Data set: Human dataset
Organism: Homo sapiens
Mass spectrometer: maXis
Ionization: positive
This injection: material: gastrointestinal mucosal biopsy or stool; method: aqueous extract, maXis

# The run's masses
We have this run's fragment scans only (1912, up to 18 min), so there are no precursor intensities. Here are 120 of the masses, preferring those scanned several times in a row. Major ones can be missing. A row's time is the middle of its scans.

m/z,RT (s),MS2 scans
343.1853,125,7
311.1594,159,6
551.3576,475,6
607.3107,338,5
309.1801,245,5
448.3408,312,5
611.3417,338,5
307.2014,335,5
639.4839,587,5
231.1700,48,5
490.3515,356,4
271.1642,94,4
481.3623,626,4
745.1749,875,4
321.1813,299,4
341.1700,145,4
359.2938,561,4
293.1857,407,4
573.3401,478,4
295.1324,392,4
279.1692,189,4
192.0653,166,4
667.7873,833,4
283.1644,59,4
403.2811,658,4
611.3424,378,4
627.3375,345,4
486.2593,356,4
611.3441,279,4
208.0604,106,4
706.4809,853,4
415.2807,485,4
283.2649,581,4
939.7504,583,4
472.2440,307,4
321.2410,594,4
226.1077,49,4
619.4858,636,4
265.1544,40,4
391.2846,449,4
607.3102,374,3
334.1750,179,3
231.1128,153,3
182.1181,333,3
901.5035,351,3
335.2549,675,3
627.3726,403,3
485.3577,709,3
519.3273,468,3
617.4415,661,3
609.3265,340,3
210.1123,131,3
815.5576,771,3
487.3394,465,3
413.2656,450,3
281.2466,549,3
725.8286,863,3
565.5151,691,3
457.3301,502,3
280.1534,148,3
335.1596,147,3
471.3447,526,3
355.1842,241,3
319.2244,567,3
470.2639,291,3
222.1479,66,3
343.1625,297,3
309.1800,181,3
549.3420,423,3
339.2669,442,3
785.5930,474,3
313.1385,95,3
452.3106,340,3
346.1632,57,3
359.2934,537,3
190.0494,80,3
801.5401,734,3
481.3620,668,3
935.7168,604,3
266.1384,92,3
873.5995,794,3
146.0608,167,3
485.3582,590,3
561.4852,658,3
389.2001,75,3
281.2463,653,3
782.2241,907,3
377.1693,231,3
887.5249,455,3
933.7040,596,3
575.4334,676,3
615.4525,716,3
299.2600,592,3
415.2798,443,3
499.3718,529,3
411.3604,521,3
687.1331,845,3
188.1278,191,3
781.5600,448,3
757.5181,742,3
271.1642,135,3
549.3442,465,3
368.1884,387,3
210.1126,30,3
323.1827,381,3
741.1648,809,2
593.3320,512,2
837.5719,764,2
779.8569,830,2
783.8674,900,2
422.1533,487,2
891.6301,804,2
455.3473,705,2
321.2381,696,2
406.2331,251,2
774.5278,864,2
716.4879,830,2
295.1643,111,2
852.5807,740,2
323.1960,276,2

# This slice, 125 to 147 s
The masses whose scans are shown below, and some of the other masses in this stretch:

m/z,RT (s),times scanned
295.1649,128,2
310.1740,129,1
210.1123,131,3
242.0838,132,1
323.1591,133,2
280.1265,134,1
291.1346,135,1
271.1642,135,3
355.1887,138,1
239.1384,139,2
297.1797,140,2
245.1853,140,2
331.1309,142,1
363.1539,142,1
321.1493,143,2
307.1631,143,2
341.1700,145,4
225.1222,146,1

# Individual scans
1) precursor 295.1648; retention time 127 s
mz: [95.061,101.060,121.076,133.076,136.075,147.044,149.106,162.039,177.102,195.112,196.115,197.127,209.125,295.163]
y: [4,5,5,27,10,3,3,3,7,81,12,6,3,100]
Tentative composition C15H23N2O4+.
Peak formulas, by exact mass: 95.061 C5H7N2+; 101.060 C5H9O2+; 121.076 C7H9N2+; 133.076 C8H9N2+; 136.075 C8H10NO+; 177.102 C10H13N2O+; 195.112 C10H15N2O2+; 295.163 precursor

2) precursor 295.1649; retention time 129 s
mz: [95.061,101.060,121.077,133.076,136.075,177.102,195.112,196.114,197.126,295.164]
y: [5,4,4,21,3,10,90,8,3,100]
The ion is C15H23N2O4+.
Peak formulas, by exact mass: 95.061 C5H7N2+; 101.060 C5H9O2+; 121.077 C7H9N2+; 133.076 C8H9N2+; 177.102 C10H13N2O+; 195.112 C10H15N2O2+; 295.164 precursor

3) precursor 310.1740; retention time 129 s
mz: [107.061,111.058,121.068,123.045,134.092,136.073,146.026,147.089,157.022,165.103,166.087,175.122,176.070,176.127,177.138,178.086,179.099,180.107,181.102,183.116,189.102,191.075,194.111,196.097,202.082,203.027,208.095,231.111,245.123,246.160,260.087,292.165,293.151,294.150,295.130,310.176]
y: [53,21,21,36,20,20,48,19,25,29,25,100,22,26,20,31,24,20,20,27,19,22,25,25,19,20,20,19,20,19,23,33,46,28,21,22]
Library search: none. No formula scored well. Neutral losses: H2O to 292.165.

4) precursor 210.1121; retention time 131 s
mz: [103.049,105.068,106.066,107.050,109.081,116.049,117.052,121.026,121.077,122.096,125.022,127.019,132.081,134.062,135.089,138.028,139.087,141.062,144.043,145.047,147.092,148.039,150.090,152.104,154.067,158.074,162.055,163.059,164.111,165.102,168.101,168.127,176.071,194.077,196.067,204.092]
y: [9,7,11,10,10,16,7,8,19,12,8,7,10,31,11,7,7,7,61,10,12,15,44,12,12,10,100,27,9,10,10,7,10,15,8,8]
Likely formula C11H15NO3 ([M+H]+, ion C11H16NO3+).

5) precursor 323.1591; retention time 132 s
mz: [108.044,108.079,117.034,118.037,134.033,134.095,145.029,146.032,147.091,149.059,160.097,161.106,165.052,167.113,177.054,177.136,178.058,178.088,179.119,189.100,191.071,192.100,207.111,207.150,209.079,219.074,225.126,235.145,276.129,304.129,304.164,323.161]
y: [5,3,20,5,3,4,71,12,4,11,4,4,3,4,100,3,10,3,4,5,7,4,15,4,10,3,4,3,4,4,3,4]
The ion is C16H23N2O5+.
Peak formulas, by exact mass: 108.044 C6H6NO+; 117.034 C8H5O+; 145.029 C9H5O2+; 149.059 C9H9O2+; 177.054 C10H9O3+; 191.071 C11H11O3+; 207.111 C11H15N2O2+; 207.150 C12H19N2O+; 323.161 precursor

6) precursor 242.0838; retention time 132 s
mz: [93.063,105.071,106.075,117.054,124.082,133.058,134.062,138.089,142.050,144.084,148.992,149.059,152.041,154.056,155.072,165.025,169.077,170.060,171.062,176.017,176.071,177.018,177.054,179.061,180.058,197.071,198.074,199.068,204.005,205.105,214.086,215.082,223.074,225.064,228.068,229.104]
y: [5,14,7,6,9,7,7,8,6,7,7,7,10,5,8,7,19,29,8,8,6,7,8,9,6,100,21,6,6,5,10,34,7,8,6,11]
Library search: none. No formula scored well. Low-mass fragments fit 142.050 C6H8NO3+, 117.054 C5H9O3+, 105.071 C8H9+.

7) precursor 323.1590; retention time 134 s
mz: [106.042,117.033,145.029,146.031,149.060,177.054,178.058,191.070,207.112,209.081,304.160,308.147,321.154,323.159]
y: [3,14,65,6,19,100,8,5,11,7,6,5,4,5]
Likely formula C16H22N2O5 ([M+H]+, ion C16H23N2O5+).
Peak formulas, by exact mass: 117.033 C8H5O+; 145.029 C9H5O2+; 149.060 C9H9O2+; 177.054 C10H9O3+; 191.070 C11H11O3+; 207.112 C11H15N2O2+; 209.081 C11H13O4+

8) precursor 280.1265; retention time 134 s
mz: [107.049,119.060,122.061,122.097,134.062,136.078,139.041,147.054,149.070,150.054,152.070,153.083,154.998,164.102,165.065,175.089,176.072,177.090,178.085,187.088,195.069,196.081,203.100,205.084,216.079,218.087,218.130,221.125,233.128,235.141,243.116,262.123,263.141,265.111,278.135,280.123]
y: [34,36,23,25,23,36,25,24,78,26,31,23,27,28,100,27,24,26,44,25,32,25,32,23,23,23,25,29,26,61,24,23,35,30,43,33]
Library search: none. No formula scored well. Low-mass fragments fit 122.097 C8H12N+, 122.061 C7H8NO+.

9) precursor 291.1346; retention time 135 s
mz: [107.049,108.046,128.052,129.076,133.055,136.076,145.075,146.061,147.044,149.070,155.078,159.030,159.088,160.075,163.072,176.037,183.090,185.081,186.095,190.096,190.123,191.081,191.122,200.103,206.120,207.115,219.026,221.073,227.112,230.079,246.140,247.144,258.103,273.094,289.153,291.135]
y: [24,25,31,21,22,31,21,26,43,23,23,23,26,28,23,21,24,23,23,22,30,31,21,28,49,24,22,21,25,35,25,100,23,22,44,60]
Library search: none. No formula scored well. Low-mass fragments fit 145.075 C9H9N2+.

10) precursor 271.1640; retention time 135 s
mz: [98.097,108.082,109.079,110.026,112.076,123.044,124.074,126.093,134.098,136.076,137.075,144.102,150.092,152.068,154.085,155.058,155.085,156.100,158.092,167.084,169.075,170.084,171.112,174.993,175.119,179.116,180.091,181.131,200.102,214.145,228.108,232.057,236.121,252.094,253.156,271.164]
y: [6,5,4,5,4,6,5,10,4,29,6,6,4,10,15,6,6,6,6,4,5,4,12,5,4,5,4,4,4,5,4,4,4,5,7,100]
Tentative composition C13H23N2O4+.

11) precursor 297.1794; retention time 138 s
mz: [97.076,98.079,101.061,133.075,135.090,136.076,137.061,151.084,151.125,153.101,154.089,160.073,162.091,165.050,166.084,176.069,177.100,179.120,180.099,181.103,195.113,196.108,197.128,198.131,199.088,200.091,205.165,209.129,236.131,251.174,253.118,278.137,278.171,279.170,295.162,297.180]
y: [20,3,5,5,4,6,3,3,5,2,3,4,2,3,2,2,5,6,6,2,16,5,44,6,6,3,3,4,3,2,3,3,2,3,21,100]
Likely formula C15H24N2O4 ([M+H]+, ion C15H25N2O4+).
Peak formulas, by exact mass: 97.076 C5H9N2+; 101.061 C5H9O2+; 136.076 C8H10NO+; 153.101 C8H13N2O+; 162.091 C10H12NO+; 195.113 C10H15N2O2+; 196.108 C11H16O3+•; 197.128 C10H17N2O2+; 199.088 C12H11N2O+; 209.129 C11H17N2O2+ (C4H8O2 lost); 251.174 C14H23N2O2+ (CH2O2 lost); 253.118 C12H17N2O4+ (C3H8 lost); 279.170 C15H23N2O3+ (H2O lost); 297.180 precursor

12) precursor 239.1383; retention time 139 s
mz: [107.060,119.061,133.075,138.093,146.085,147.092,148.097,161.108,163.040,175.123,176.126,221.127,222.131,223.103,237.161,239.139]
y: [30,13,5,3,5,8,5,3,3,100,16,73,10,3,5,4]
The ion is C12H19N2O3+.
Peak formulas, by exact mass: 107.060 C6H7N2+; 119.061 C7H7N2+; 147.092 C9H11N2+ (C3H8O3 lost); 148.097 C6H14NO3+ (C6H5N lost); 175.123 C11H15N2+ (CH2O2 + H2O lost); 221.127 C12H17N2O2+ (H2O lost); 239.139 precursor

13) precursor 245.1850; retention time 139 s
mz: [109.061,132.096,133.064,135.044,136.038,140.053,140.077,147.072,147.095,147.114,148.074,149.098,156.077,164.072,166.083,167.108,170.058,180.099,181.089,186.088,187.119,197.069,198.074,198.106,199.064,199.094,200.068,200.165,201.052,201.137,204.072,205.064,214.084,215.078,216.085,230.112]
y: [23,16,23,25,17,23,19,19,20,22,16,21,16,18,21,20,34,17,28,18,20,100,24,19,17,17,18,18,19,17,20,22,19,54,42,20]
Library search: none. No formula scored well. Neutral losses: CH3NO to 200.165.

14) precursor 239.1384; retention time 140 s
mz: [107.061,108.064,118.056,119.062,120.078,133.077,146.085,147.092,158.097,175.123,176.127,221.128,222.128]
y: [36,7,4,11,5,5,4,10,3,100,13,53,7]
Likely formula C12H18N2O3 ([M+H]+, ion C12H19N2O3+).
Peak formulas, by exact mass: 107.061 C6H7N2+; 147.092 C9H11N2+ (C3H8O3 lost); 175.123 C11H15N2+ (CH2O2 + H2O lost); 221.128 C12H17N2O2+ (H2O lost)

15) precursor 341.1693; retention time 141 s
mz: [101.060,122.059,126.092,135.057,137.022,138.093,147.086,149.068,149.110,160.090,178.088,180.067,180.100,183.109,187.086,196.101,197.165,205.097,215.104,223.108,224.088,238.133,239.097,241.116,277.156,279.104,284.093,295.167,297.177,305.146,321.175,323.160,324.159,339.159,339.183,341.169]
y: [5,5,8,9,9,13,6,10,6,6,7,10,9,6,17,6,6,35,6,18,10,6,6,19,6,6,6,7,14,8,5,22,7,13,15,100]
The ion is C16H25N2O6+. A better scan would help confirm this.

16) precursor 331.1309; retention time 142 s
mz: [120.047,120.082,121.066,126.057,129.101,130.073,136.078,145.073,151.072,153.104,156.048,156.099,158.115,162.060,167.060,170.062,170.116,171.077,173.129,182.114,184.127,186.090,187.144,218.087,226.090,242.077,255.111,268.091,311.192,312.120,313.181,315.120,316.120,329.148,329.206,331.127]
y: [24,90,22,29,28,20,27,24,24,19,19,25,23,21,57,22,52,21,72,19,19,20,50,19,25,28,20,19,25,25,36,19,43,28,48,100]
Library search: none. No formula scored well. Low-mass fragments fit 121.066 C8H9O+.

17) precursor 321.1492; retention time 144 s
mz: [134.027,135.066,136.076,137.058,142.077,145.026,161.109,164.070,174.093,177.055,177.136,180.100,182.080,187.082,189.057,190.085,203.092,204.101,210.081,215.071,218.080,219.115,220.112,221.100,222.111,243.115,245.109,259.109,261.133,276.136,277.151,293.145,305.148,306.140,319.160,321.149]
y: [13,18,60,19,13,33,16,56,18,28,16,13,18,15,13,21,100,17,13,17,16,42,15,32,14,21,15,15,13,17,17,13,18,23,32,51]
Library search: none. No formula scored well. Low-mass fragments fit 136.076 C8H10NO+. Possible markers: 136.076 (tyrosine immonium).

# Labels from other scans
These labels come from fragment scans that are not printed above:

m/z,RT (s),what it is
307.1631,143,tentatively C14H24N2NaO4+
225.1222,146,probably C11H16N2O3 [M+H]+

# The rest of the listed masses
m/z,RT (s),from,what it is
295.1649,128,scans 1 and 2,tentatively C15H23N2O4+
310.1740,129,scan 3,unlabelled
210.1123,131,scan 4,probably C11H15NO3 [M+H]+
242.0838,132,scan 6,unlabelled
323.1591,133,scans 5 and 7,probably C16H22N2O5 [M+H]+
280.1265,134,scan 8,unlabelled
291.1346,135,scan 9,unlabelled
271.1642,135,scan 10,tentatively C13H23N2O4+
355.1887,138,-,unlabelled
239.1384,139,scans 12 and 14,probably C12H18N2O3 [M+H]+
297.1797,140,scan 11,probably C15H24N2O4 [M+H]+
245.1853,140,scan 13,unlabelled
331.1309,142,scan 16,unlabelled
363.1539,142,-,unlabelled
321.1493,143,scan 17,unlabelled
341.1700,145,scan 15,probably C16H25N2O6+